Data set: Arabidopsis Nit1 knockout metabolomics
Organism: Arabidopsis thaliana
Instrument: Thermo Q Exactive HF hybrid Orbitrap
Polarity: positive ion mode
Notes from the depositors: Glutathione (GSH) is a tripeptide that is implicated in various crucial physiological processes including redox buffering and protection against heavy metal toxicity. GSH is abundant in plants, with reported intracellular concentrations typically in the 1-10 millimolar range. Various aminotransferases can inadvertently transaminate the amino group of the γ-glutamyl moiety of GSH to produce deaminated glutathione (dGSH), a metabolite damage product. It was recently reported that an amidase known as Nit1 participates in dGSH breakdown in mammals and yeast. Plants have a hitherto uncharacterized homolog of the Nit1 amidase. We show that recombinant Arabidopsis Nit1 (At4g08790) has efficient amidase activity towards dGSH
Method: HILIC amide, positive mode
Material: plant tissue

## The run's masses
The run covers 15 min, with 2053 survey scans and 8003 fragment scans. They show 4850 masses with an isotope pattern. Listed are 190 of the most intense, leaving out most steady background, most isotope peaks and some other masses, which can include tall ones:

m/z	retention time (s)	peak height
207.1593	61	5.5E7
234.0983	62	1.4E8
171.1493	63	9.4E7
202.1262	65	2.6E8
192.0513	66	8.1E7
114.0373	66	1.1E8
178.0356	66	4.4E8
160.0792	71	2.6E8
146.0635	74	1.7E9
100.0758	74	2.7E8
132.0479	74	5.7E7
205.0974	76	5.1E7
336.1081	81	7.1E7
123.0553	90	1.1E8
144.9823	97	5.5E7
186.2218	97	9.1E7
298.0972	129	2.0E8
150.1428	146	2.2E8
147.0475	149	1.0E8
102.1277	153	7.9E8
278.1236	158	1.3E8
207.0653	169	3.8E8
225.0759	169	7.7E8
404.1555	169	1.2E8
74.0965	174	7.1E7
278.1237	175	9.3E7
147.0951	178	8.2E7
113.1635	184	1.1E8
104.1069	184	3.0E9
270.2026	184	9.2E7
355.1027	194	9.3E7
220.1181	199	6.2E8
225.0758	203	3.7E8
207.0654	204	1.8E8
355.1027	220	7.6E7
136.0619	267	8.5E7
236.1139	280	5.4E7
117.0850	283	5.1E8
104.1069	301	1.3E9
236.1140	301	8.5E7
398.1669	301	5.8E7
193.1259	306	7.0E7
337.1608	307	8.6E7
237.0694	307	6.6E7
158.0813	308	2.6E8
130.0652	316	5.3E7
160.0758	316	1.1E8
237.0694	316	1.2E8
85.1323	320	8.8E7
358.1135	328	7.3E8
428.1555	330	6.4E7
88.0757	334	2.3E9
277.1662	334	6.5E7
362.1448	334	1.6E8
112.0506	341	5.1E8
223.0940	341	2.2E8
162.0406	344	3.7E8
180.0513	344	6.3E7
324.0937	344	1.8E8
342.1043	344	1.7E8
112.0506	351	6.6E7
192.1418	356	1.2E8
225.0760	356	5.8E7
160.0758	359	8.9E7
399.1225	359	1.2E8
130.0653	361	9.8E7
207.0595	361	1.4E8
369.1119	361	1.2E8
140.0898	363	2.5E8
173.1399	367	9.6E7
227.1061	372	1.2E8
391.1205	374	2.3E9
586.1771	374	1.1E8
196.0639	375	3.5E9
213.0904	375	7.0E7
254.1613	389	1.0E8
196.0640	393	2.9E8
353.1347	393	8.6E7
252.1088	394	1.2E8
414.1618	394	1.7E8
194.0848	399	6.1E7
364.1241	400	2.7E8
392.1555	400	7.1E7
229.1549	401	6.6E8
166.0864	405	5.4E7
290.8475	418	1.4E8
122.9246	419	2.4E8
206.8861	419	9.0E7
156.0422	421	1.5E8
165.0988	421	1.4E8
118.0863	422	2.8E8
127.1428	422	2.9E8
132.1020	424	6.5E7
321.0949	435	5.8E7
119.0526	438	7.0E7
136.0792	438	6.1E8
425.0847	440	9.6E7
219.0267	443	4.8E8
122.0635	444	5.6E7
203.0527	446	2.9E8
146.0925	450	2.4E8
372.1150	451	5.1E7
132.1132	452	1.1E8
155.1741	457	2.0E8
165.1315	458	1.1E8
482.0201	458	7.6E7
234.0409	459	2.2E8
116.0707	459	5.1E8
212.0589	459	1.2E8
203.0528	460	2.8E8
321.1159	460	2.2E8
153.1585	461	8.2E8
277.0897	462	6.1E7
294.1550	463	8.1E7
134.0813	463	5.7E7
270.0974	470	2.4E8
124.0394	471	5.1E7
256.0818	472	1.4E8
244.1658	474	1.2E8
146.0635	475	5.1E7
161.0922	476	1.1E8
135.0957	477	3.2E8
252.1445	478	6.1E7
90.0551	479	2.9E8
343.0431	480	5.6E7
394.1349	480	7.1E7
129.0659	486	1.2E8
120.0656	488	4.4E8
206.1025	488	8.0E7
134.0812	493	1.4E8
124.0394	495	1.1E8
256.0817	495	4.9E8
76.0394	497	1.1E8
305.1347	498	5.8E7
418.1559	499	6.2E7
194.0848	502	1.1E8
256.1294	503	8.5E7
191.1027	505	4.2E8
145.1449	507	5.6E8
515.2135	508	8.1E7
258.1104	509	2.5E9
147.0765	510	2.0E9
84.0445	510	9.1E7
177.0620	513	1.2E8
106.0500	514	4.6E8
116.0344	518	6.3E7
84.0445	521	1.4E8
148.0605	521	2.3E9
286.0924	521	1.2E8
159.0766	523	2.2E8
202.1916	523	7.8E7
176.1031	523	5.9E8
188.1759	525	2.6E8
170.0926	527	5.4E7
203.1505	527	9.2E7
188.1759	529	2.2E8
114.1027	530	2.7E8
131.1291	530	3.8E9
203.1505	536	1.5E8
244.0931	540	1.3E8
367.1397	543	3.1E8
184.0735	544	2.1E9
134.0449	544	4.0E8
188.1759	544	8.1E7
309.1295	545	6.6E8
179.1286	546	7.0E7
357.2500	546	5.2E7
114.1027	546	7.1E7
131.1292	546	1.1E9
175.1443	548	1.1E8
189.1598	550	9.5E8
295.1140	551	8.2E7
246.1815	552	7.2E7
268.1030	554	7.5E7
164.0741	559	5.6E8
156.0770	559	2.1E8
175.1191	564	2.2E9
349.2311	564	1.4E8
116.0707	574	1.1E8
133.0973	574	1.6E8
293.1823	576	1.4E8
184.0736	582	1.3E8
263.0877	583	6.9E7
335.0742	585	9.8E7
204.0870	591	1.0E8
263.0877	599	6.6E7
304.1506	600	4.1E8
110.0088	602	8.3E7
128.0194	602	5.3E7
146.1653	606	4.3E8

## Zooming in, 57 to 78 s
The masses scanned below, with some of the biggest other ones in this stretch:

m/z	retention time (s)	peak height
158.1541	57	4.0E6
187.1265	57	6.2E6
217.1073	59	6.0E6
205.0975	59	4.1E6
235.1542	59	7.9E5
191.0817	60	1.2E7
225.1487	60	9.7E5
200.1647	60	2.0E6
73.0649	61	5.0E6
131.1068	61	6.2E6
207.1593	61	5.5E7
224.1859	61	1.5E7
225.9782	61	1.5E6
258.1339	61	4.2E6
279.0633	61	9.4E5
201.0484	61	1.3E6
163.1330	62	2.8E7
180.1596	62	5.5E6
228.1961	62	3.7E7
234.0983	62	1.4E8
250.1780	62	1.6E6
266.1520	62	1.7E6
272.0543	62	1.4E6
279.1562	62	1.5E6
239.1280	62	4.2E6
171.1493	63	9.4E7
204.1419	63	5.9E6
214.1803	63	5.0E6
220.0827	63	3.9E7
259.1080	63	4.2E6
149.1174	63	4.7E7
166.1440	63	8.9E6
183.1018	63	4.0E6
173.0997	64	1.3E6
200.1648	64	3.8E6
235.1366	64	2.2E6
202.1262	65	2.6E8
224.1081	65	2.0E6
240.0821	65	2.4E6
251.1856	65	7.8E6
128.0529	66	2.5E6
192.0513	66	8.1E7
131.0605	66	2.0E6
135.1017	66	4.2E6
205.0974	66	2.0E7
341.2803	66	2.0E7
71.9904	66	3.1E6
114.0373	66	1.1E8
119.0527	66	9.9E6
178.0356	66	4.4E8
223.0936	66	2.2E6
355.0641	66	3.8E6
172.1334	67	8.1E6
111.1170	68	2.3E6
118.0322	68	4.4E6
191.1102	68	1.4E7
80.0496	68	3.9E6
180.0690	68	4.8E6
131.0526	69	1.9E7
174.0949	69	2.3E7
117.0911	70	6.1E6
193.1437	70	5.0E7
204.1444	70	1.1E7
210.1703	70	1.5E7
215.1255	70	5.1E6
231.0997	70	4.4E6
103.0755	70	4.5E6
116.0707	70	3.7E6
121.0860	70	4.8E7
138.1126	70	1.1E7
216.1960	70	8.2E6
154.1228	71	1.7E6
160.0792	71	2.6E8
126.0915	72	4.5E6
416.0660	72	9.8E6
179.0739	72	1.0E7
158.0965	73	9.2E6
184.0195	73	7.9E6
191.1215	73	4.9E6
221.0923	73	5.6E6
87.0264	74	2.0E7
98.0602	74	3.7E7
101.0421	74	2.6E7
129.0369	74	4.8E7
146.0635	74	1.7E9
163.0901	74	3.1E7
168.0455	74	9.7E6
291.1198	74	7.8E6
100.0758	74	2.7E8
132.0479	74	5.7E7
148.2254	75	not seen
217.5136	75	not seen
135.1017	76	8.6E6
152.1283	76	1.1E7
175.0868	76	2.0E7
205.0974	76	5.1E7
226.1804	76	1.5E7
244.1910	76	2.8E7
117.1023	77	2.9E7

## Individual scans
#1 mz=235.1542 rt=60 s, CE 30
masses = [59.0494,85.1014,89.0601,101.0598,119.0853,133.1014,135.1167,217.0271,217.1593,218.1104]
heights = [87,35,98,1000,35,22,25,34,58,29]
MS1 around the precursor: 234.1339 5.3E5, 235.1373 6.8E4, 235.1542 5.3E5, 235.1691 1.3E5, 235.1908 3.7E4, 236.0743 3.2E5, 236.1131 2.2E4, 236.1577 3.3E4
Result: Ion C11H23O5+, likely [M+H]+ of C11H22O5; structure open.
Peaks: 59.0494 C3H7O+ | 89.0601 C4H9O2+ | 101.0598 C5H9O2+

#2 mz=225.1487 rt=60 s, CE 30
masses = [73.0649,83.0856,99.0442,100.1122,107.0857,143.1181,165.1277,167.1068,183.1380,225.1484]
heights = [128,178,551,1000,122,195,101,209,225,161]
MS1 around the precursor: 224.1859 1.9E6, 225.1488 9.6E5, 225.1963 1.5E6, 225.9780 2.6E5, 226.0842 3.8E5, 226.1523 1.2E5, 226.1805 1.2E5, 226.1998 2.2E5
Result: Ion C13H21O3+, likely [M+H]+ of C13H20O3; structure open. The spectrum may be mixed.
Peaks: 73.0649 C4H9O+ | 83.0856 C6H11+ | 99.0442 C5H7O2+ | 107.0857 C8H11+ | 165.1277 C11H17O+ | 167.1068 C10H15O2+ | 183.1380 C11H19O2+ | 225.1484 C13H21O3+ (precursor)

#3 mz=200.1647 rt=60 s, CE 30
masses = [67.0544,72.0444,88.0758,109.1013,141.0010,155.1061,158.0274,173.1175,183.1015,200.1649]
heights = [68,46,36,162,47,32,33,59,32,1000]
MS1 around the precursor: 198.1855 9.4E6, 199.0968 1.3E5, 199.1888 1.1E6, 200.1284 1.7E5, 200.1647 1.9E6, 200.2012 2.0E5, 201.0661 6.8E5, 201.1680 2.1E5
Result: Tentative composition C11H22NO2+.
Peaks: 67.0544 C5H7+ | 72.0444 C3H6NO+ | 88.0758 C4H10NO+ | 109.1013 C8H13+ | 155.1061 C9H15O2+ | 200.1649 C11H22NO2+ (precursor)

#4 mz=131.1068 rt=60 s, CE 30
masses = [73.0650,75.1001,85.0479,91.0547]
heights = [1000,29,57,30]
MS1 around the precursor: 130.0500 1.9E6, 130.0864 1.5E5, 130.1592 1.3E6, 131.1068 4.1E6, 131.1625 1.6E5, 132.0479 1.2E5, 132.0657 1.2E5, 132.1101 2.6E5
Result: Composition C7H15O2+; not identified further.
Peaks: 73.0650 C4H9O+

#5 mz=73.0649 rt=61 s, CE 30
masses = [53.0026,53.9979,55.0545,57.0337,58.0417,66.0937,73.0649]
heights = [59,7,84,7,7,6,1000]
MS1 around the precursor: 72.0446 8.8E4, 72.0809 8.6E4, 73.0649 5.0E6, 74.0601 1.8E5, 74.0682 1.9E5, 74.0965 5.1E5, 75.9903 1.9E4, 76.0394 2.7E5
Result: Comes out with scan 4, whose fragments include this mass, so it may be a piece formed before the scan. Without that clue: Ion C4H9O+, likely [M+H]+ of C4H8O; structure open. Class: Organooxygen compounds.
Peaks: 55.0545 C4H7+ | 57.0337 C3H5O+ | 73.0649 C4H9O+ (precursor)
Ranked candidates for C4H8O [M+H]+: Butanone, CCC(C)=O (0.33) | 2-methylpropanal, CC(C)C=O (0.18) | something else (0.49)

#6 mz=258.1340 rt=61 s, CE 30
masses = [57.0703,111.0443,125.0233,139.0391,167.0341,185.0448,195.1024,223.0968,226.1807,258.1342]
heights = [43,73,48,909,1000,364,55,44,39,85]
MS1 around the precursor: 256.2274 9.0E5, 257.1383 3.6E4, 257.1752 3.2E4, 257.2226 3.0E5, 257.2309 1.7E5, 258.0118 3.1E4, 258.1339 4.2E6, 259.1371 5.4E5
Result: Ion C12H20NO5+, likely [M+NH4]+ of C12H16O5; structure open.
Peaks: 57.0703 C4H9+ | 111.0443 C6H7O2+ | 125.0233 C6H5O3+ | 139.0391 C7H7O3+ | 185.0448 C8H9O5+ | 195.1024 C11H15O3+ | 223.0968 C12H15O4+ | 258.1342 C12H20NO5+ (precursor)

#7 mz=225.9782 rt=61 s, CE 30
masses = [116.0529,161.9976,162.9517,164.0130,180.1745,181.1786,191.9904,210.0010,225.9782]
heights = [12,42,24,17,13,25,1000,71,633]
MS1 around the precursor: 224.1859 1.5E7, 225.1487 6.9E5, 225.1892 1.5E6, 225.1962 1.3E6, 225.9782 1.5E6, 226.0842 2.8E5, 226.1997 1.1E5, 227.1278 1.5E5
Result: Ranked ion formulas (unconfirmed): C6H5NNaO5S+, score 0.16. Losses from the precursor: H2S to 191.9904.

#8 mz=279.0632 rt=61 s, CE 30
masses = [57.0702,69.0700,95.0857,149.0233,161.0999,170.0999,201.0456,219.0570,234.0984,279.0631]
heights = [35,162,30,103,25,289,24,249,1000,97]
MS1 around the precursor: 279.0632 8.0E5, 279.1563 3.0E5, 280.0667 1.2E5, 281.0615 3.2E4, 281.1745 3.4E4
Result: Appears at about the same time as scan 6, and the two masses fit one molecule, C12H16O5, as [M+NH4]+ there and [M+K]+ here. The ion is then C12H16KO5+.

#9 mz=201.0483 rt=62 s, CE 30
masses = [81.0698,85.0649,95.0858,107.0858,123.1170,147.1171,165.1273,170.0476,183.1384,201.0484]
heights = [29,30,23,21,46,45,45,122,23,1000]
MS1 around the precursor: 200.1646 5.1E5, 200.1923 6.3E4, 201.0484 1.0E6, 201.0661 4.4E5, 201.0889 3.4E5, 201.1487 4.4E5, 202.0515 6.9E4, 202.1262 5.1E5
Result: Unassigned. The spectrum may be mixed.

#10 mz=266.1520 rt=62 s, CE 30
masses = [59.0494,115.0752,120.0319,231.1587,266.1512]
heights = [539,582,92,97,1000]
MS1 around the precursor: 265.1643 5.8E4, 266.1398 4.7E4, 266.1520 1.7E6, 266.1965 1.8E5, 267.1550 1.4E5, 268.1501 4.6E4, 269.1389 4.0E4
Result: Tentatively 13-aminotridec-8-enoic acid, NCCCCC=CCCCCCCC(=O)O or a related isomer (C13H25NO2, [M+K]+). Class: Fatty Acyls. This ion alone may not settle the call.
Peaks: 59.0494 C3H7O+ | 115.0752 C6H11O2+ | 266.1512 C13H25KNO2+ (precursor)

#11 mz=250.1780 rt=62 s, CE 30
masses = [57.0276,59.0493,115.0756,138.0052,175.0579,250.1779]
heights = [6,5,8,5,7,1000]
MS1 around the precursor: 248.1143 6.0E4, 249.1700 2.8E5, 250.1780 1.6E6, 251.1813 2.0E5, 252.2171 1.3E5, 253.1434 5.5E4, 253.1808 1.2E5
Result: Appears at about the same time as scan 10, and the two masses fit one molecule, C13H25NO2, as [M+K]+ there and [M+Na]+ here. The ion is then C13H25NNaO2+.

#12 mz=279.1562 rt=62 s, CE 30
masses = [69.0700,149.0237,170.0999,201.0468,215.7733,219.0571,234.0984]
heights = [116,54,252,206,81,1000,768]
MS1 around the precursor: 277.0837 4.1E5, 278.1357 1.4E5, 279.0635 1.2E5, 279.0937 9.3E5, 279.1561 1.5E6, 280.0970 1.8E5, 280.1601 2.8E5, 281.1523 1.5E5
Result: Losses from the precursor: C2H7N to 234.0984. Fragments with one fitting formula: 69.0700 C5H9+.

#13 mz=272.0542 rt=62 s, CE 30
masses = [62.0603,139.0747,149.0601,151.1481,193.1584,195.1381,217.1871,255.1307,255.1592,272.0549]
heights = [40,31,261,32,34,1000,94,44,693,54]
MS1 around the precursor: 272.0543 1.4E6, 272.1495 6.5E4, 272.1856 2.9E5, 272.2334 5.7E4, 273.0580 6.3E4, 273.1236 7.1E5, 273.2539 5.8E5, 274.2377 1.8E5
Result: Composition C10H19KNOS2+; not identified further. This ion alone may not settle the call. Some main peaks are unassigned, so the spectrum may be mixed.

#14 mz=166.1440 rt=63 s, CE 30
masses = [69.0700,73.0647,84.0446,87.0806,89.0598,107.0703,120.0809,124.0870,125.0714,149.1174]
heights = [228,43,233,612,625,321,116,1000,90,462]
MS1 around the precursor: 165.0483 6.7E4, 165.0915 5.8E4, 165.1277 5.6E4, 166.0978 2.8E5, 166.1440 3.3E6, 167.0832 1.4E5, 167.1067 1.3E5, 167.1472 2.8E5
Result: Composition C7H20NO3+; not identified further.
Peaks: 69.0700 C5H9+ | 73.0647 C4H9O+ | 87.0806 C5H11O+ | 89.0598 C4H9O2+ | 107.0703 C4H11O3+ | 149.1174 C7H17O3+

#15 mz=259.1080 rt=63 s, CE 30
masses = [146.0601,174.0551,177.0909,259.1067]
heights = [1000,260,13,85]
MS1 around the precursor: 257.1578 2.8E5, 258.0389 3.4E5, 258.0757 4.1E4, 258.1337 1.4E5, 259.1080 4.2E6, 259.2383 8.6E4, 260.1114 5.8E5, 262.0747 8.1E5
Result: Tentatively 4-(quinoline-2-carbonylamino)butanoic acid, O=C(O)CCCNC(=O)c1ccc2ccccc2n1 (C14H14N2O3, [M+H]+).
Peaks: 146.0601 C9H8NO+ | 174.0551 C10H8NO2+ | 259.1067 C14H15N2O3+ (precursor)
Ranked candidates for C14H14N2O3 [M+H]+: 4-(quinoline-2-carbonylamino)butanoic acid, O=C(O)CCCNC(=O)c1ccc2ccccc2n1 (0.51) | something else (0.49)

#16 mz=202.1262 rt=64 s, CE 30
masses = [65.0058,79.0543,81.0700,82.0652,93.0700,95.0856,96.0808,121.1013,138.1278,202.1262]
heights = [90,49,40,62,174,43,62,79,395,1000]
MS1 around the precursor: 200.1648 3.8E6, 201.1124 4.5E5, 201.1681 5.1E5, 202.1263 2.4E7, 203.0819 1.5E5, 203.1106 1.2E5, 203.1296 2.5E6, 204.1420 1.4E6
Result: Putatively 9-methanesulfinylnonanenitrile (C10H19NOS, [M+H]+): CS(=O)CCCCCCCCC#N.
Peaks: 79.0543 C6H7+ | 81.0700 C6H9+ | 82.0652 C5H8N+ | 93.0700 C7H9+ | 95.0856 C7H11+ | 96.0808 C6H10N+ | 121.1013 C9H13+ | 138.1278 C9H16N+ | 202.1262 C10H20NOS+ (precursor)

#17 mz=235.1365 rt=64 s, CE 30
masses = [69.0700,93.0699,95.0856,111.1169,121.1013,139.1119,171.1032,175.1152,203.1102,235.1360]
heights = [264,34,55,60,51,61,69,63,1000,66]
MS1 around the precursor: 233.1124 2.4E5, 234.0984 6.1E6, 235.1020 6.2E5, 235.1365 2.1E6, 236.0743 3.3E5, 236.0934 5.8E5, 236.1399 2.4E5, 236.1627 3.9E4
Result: Ion C11H23O3S+, likely [M+H]+ of C11H22O3S; structure open.
Peaks: 69.0700 C5H9+ | 95.0856 C7H11+ | 111.1169 C8H15+ | 121.1013 C9H13+ | 139.1119 C9H15O+ | 175.1152 C9H19OS+ | 203.1102 C10H19O2S+ | 235.1360 C11H23O3S+ (precursor)
Ranked candidates for C11H22O3S [M+H]+: COC(=O)CCCCCCCC[S+](C)[O-] (in silico) (0.19) | something else (0.81)

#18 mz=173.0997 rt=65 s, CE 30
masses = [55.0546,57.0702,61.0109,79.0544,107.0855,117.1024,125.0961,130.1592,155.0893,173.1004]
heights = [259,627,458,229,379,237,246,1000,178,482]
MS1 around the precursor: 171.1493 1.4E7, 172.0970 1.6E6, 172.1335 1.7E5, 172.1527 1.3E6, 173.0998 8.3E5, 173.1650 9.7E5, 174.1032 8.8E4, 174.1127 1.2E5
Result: Tentative composition C9H17OS+. The spectrum may be mixed.
Peaks: 55.0546 C4H7+ | 57.0702 C4H9+ | 61.0109 C2H5S+ | 79.0544 C6H7+ | 107.0855 C8H11+ | 125.0961 C8H13O+ | 155.0893 C9H15S+ | 173.1004 C9H17OS+ (precursor)
Ranked candidates for C9H16OS [M+H]+: 5-methyl-2-(methylsulfanylmethyl)hex-2-enal, CSCC(C=O)=CCC(C)C (0.14) | 2,2,4,4-tetramethyl-3-methylsulfanylcyclobutan-1-one, CSC1C(C)(C)C(=O)C1(C)C (0.10) | 4-methyl-2-(methylsulfanylmethyl)hex-2-enal, CCC(C)C=C(C=O)CSC (0.07) | something else (0.69)

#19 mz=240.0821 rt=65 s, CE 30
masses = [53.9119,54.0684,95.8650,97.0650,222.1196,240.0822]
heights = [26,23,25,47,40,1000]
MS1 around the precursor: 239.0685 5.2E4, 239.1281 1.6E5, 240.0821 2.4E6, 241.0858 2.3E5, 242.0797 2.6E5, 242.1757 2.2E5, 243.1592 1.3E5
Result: Elutes with scan 16, and together they fit one molecule, C10H19NOS, as [M+H]+ there and [M+K]+ here. So this ion is probably C10H19KNOS+.

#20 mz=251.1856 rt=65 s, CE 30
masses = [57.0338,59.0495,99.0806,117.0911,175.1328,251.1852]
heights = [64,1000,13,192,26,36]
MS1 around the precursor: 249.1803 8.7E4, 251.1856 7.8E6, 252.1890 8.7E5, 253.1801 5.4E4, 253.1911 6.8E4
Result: Tentatively Tetrapropylene glycol, CC(O)COC(C)COC(C)COC(C)CO (C12H26O5, [M+H]+).
Peaks: 57.0338 C3H5O+ | 59.0495 C3H7O+ | 117.0911 C6H13O2+ | 251.1852 C12H27O5+ (precursor)
Ranked candidates for C12H26O5 [M+H]+: Tetrapropylene glycol, CC(O)COC(C)COC(C)COC(C)CO (0.54) | CC(O)COCC(C)OC(C)COCC(C)O (0.07) | 1-[2-[2-(2-hydroxypropoxy)propoxy]propoxy]propan-2-ol, CC(O)COCC(C)OCC(C)OCC(C)O (0.06) | 3-[3-[3-(3-hydroxypropoxy)propoxy]propoxy]propan-1-ol, OCCCOCCCOCCCOCCCO (0.04) | something else (0.29)

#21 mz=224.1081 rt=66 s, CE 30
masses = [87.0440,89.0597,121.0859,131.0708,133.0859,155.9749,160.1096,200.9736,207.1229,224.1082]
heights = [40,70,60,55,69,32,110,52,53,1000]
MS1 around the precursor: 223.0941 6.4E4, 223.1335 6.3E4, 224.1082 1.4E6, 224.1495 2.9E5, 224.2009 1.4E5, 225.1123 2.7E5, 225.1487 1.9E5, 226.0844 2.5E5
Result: Elutes with scan 16, and together they fit one molecule, C10H19NOS, as [M+H]+ there and [M+Na]+ here. Tentatively 9-methanesulfinylnonanenitrile, C[S+]([O-])CCCCCCCCC#N (C10H19NOS, [M+Na]+).
Peaks: 160.1096 C9H15NNa+ | 224.1082 C10H19NNaOS+ (precursor)
Ranked candidates for C10H19NOS [M+Na]+: 9-methanesulfinylnonanenitrile, C[S+]([O-])CCCCCCCCC#N (0.64) | something else (0.36)

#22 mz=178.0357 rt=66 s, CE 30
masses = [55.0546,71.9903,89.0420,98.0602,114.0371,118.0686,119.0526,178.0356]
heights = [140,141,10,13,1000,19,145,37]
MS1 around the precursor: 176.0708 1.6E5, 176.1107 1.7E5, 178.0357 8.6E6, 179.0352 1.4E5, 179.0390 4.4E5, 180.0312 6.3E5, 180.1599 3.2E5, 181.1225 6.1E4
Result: sulforaphane, C6H11NOS2, [M+H]+, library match (level 2). SMILES C(CCS(C)=O)CN=C=S.
Peaks: 55.0546 C4H7+ | 71.9903 C2H2NS+ | 114.0371 C5H8NS+ | 118.0686 C5H12NS+ | 119.0526 C5H11OS+ | 178.0356 C6H12NOS2+ (precursor)

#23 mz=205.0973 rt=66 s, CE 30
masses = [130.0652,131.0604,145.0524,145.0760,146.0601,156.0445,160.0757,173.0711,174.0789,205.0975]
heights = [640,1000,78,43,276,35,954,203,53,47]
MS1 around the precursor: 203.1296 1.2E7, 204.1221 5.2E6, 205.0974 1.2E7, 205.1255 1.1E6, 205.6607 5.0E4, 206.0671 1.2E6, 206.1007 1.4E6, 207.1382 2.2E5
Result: Tentatively 2-(1-methoxyindol-3-yl)acetamide, COn1cc(CC(N)=O)c2ccccc21 (C11H12N2O2, [M+H]+).
Peaks: 130.0652 C9H8N+ | 131.0604 C8H7N2+ | 145.0760 C9H9N2+ | 146.0601 C9H8NO+ | 160.0757 C10H10NO+ | 173.0711 C10H9N2O+ | 205.0975 C11H13N2O2+ (precursor)
Ranked candidates for C11H12N2O2 [M+H]+: 2-(1-methoxyindol-3-yl)acetamide, COn1cc(CC(N)=O)c2ccccc21 (0.53) | 2-(1H-indol-3-yl)-N-methoxyacetamide, CONC(=O)Cc1c[nH]c2ccccc12 (0.12) | something else (0.35)

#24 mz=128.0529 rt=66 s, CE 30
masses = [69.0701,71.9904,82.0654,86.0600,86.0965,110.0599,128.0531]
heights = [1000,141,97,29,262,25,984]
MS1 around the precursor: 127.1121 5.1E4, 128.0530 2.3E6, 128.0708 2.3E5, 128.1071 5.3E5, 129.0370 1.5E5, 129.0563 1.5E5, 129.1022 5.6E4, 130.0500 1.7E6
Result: Tentatively 4-Pentenyl isothiocyanate, C=CCCCN=C=S (C6H9NS, [M+H]+).
Peaks: 69.0701 C5H9+ | 71.9904 C2H2NS+ | 82.0654 C5H8N+ | 128.0531 C6H10NS+ (precursor)
Ranked candidates for C6H9NS [M+H]+: 4-Pentenyl isothiocyanate, C=CCCCN=C=S (0.67) | 4-isothiocyanato-2-methylbut-1-ene, C=C(C)CCN=C=S (0.11) | C=CC(C)CN=C=S (0.03) | something else (0.19)

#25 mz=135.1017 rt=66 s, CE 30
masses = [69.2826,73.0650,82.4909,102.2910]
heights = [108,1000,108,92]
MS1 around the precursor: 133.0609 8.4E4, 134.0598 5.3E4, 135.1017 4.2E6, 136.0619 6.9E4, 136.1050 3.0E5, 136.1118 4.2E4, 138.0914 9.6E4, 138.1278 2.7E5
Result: Ion C6H15O3+, likely [M+H]+ of C6H14O3; structure open. Class: Organooxygen compounds. A better scan would help confirm this.
Peaks: 73.0650 C4H9O+
Ranked candidates for C6H14O3 [M+H]+: 2-(2-Ethoxyethoxy)ethanol, CCOCCOCCO (0.31) | something else (0.69)

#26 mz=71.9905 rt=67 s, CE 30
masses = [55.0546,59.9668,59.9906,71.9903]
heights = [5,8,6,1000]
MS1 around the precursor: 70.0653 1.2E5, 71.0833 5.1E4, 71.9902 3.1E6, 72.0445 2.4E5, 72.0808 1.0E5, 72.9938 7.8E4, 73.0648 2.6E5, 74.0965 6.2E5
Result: Elutes with scan 22, which has this ion among its fragments, so it may be a piece broken off in the ion source. Without that clue: Composition C2H2NS+; not identified further. May be an in-source fragment.

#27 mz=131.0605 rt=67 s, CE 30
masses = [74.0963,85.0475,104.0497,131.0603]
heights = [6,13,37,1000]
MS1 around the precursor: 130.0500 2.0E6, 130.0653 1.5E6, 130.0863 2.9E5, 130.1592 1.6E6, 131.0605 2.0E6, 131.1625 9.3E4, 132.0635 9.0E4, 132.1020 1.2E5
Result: Appears at about the same time as scan 23, whose fragments include this mass, so it may be a piece formed before the scan. Without that clue: Composition C8H7N2+; not identified further. May be an in-source fragment.
Peaks: 104.0497 C7H6N+ | 131.0603 C8H7N2+ (precursor)

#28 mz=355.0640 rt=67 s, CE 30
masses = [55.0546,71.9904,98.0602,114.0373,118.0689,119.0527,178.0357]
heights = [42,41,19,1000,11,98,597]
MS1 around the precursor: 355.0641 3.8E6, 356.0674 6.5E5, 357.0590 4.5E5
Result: Elutes with scan 22, and together they fit one molecule, C6H11NOS2, as [M+H]+ there and [2M+H]+ here. From this scan alone: Possibly a dimer of the ion at 178.0357. Ranked ion formulas (unconfirmed): C11H19N2O7S2+, score 0.13.

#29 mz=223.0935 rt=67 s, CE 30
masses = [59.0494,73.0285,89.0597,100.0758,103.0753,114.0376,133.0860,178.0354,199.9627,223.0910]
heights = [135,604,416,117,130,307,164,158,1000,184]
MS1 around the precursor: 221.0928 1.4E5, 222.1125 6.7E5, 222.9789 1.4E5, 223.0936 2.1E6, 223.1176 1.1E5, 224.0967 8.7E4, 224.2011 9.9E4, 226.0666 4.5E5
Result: Losses from the precursor: C2H7N to 178.0354. Fragments with one fitting formula: 133.0860 C6H13O3+, 103.0753 C5H11O2+, 89.0597 C4H9O2+, 73.0285 C3H5O2+, 59.0494 C3H7O+.

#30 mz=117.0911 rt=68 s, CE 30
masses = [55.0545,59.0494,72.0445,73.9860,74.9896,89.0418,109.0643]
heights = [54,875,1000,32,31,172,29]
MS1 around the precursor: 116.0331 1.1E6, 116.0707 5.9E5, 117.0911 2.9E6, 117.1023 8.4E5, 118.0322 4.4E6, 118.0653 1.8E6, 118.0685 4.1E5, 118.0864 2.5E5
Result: Composition C6H13O2+; not identified further.

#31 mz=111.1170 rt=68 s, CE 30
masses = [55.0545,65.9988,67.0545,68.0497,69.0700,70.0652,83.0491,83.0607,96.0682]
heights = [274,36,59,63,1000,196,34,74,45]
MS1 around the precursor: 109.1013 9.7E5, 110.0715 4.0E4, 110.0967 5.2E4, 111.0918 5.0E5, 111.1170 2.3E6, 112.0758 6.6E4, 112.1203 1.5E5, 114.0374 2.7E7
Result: Losses from the precursor: C3H6 to 69.0700, C4H8 to 55.0545. Fragments with one fitting formula: 69.0700 C5H9+, 67.0545 C5H7+, 55.0545 C4H7+.

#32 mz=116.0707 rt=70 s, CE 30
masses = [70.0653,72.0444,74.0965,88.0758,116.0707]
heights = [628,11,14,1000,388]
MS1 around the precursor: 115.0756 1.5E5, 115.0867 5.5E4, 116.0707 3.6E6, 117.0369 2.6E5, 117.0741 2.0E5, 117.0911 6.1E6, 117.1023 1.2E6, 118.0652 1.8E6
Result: Ion C5H10NO2+, likely [M+H]+ of C5H9NO2; structure open. Class: Carboxylic acids and derivatives.
Peaks: 70.0653 C4H8N+ | 88.0758 C4H10NO+ | 116.0707 C5H10NO2+ (precursor)
Ranked candidates for C5H9NO2 [M+H]+: N-Formylmorpholine, O=CN1CCOCC1 (0.26) | oxazinane-2-carbaldehyde, O=CN1CCCCO1 (0.03) | something else (0.71)

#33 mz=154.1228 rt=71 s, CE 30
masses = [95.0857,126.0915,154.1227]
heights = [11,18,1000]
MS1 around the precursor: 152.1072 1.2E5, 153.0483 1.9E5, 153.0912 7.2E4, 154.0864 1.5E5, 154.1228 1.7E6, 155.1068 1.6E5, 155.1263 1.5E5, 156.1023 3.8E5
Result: Composition C9H16NO+; not identified further.
Peaks: 95.0857 C7H11+ | 126.0915 C7H12NO+ | 154.1227 C9H16NO+ (precursor)

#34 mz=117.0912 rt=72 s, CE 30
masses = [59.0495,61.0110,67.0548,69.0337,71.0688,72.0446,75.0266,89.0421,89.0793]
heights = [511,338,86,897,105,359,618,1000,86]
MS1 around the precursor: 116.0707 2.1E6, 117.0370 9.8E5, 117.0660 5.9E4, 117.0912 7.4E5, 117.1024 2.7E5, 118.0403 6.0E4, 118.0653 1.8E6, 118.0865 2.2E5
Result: Composition C6H13O2+; not identified further. Some main peaks are unassigned, so the spectrum may be mixed. The spectrum may be mixed.

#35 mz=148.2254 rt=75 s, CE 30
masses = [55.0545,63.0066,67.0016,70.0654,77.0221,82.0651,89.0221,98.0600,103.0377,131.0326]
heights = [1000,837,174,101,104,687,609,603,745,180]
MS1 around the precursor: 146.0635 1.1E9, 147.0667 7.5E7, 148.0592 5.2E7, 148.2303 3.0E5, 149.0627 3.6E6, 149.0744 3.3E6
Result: Unassigned.

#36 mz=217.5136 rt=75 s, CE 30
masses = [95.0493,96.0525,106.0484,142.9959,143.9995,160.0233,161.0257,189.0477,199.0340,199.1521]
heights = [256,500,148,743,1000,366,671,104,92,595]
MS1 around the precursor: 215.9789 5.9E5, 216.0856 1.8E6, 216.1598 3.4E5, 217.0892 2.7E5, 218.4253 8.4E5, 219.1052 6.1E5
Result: Not annotated.

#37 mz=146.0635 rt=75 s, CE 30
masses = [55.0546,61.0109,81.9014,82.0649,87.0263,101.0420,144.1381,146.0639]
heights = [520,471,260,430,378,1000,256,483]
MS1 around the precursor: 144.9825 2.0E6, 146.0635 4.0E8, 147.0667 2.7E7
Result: Composition C6H12NOS+; not identified further.
Peaks: 55.0546 C4H7+ | 61.0109 C2H5S+ | 82.0649 C5H8N+ | 87.0263 C4H7S+ | 101.0420 C5H9S+ | 146.0639 C6H12NOS+ (precursor)

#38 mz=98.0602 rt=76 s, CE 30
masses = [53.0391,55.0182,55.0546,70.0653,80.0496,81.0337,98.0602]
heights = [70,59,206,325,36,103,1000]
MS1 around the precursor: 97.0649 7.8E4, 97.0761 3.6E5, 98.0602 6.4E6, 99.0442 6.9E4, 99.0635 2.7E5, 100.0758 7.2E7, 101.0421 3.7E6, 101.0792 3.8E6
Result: Composition C5H8NO+; not identified further. May be an in-source fragment.
Peaks: 53.0391 C4H5+ | 55.0182 C3H3O+ | 55.0546 C4H7+ | 70.0653 C4H8N+ | 80.0496 C5H6N+ | 81.0337 C5H5O+ | 98.0602 C5H8NO+ (precursor)

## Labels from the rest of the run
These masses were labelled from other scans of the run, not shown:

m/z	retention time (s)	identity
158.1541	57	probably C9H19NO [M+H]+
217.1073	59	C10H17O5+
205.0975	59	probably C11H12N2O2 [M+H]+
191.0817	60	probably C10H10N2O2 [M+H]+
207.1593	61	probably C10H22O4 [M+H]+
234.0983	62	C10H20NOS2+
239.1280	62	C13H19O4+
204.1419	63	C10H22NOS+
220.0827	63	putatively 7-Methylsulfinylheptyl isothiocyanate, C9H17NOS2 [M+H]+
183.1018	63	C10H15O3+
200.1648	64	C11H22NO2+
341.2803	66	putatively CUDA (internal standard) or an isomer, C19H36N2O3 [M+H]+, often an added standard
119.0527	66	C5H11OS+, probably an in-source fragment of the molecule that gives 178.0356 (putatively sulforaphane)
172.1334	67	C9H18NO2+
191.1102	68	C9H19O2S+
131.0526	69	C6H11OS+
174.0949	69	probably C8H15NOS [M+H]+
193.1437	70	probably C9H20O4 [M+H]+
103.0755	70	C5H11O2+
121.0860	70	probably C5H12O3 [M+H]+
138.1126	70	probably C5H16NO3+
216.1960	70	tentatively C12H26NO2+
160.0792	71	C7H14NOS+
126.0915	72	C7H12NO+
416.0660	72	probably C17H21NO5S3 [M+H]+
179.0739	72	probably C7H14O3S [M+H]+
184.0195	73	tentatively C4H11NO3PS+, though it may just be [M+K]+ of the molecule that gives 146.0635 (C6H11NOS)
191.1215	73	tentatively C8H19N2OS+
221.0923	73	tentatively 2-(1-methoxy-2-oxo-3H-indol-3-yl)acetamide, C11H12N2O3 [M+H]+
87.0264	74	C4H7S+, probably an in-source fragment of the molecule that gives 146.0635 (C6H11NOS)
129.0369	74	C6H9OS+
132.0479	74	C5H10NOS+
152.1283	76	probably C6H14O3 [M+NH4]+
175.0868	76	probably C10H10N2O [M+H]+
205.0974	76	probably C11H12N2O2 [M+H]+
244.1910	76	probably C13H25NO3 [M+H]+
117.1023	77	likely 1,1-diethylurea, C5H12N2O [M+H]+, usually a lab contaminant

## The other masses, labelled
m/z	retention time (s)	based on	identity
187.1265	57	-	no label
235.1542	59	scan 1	probably C11H22O5 [M+H]+
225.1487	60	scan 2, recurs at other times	probably C13H20O3 [M+H]+ (the spectrum may be mixed) (perhaps background, or a peak's tail)
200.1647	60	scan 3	tentatively C11H22NO2+
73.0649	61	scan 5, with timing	C4H9O+, probably an in-source fragment of the molecule that gives 131.1068 (C7H15O2+)
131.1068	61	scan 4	C7H15O2+
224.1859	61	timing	probably [M+NH4]+ of the molecule that gives 207.1593 (C10H22O4)
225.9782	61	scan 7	no label
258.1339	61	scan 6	probably C12H16O5 [M+NH4]+
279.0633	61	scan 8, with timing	probably [M+K]+ of the molecule that gives 258.1339 (C12H16O5)
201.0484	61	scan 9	no label
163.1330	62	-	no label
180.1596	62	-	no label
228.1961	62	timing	probably [M+H]+ of the molecule that gives 266.1520 (tentatively 13-aminotridec-8-enoic acid or an isomer)
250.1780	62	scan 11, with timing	probably [M+Na]+ of the molecule that gives 266.1520 (tentatively 13-aminotridec-8-enoic acid or an isomer)
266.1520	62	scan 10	tentatively 13-aminotridec-8-enoic acid or an isomer, C13H25NO2 [M+K]+
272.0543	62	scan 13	probably C10H19KNOS2+ (the spectrum may be mixed)
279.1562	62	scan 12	no label
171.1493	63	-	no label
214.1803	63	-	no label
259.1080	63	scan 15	tentatively 4-(quinoline-2-carbonylamino)butanoic acid, C14H14N2O3 [M+H]+
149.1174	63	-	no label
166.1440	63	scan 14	C7H20NO3+
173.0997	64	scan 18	tentatively C9H17OS+ (the spectrum may be mixed)
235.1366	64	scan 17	probably C11H22O3S [M+H]+
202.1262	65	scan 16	putatively 9-methanesulfinylnonanenitrile, C10H19NOS [M+H]+
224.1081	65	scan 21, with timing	probably [M+Na]+ of the molecule that gives 202.1262 (putatively 9-methanesulfinylnonanenitrile)
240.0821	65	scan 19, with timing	probably [M+K]+ of the molecule that gives 202.1262 (putatively 9-methanesulfinylnonanenitrile)
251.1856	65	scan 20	tentatively Tetrapropylene glycol, C12H26O5 [M+H]+, usually a lab contaminant
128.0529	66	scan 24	tentatively 4-Pentenyl isothiocyanate, C6H9NS [M+H]+
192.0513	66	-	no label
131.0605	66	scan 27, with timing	C8H7N2+, probably an in-source fragment of the molecule that gives 205.0974 (tentatively 2-(1-methoxyindol-3-yl)acetamide)
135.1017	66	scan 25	probably C6H14O3 [M+H]+
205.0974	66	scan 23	tentatively 2-(1-methoxyindol-3-yl)acetamide, C11H12N2O2 [M+H]+
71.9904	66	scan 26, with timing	C2H2NS+, probably an in-source fragment of the molecule that gives 178.0356 (putatively sulforaphane)
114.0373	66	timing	probably an in-source fragment of the molecule that gives 178.0356 (putatively sulforaphane)
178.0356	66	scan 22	putatively sulforaphane, C6H11NOS2 [M+H]+
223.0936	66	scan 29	no label
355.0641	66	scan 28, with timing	probably [2M+H]+ of the molecule that gives 178.0356 (putatively sulforaphane)
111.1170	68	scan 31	no label
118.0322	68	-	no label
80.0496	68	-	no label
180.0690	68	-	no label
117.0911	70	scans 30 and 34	probably C6H13O2+
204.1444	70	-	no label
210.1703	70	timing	probably [M+NH4]+ of the molecule that gives 193.1437 (C9H20O4)
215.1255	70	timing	probably [M+Na]+ of the molecule that gives 193.1437 (C9H20O4)
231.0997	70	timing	probably [M+K]+ of the molecule that gives 193.1437 (C9H20O4)
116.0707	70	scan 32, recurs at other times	probably C5H9NO2 [M+H]+ (perhaps background, or a peak's tail)
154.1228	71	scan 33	C9H16NO+
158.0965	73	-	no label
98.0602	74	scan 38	C5H8NO+
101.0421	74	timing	probably an in-source fragment of the molecule that gives 146.0635 (C6H11NOS)
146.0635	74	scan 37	C6H12NOS+, which with 168.0455, 163.0901, 291.1198, 87.0264 and 101.0421 fits [M+H]+ of C6H11NOS
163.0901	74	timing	probably [M+NH4]+ of the molecule that gives 146.0635 (C6H11NOS)
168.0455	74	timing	probably [M+Na]+ of the molecule that gives 146.0635 (C6H11NOS)
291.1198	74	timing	probably [2M+H]+ of the molecule that gives 146.0635 (C6H11NOS)
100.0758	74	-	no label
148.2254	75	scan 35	no label
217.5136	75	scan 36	no label
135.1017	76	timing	probably [M+H]+ of the molecule that gives 152.1283 (C6H14O3)
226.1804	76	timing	probably [M+H-H2O]+ of the molecule that gives 244.1910 (C13H25NO3)

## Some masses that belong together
- At 61 s, 2 masses probably come from one molecule, C12H16O5: 258.1339 [M+NH4]+ and 279.0633 [M+K]+.
- At 61 s, 2 masses probably come from one molecule, C10H22O4: 207.1593 [M+H]+ and 224.1859 [M+NH4]+.
- At 62 s, 3 masses probably come from one molecule, tentatively 13-aminotridec-8-enoic acid or an isomer (C13H25NO2): 266.1520 [M+K]+, 228.1961 [M+H]+ and 250.1780 [M+Na]+.
- At 65 s, 3 masses probably come from one molecule, putatively 9-methanesulfinylnonanenitrile (C10H19NOS): 202.1262 [M+H]+, 224.1081 [M+Na]+ and 240.0821 [M+K]+.
- At 66 s, 2 masses probably come from one molecule, tentatively 2-(1-methoxyindol-3-yl)acetamide (C11H12N2O2): 205.0974 [M+H]+ and 131.0605 fragment.
- At 66 s, 5 masses probably come from one molecule, putatively sulforaphane (C6H11NOS2): 178.0356 [M+H]+, 355.0641 [2M+H]+, 71.9904 fragment, 114.0373 fragment and 119.0527 fragment.
- At 70 s, 4 masses probably come from one molecule, C9H20O4: 193.1437 [M+H]+, 215.1255 [M+Na]+, 210.1703 [M+NH4]+ and 231.0997 [M+K]+.
- At 74 s, 6 masses probably come from one molecule, C6H11NOS: 146.0635 [M+H]+, 168.0455 [M+Na]+, 163.0901 [M+NH4]+, 291.1198 [2M+H]+, 87.0264 fragment and 101.0421 fragment.
- At 76 s, 2 masses probably come from one molecule, C6H14O3: 152.1283 [M+NH4]+ and 135.1017 [M+H]+.
- At 76 s, 2 masses probably come from one molecule, C13H25NO3: 244.1910 [M+H]+ and 226.1804 [M+H-H2O]+.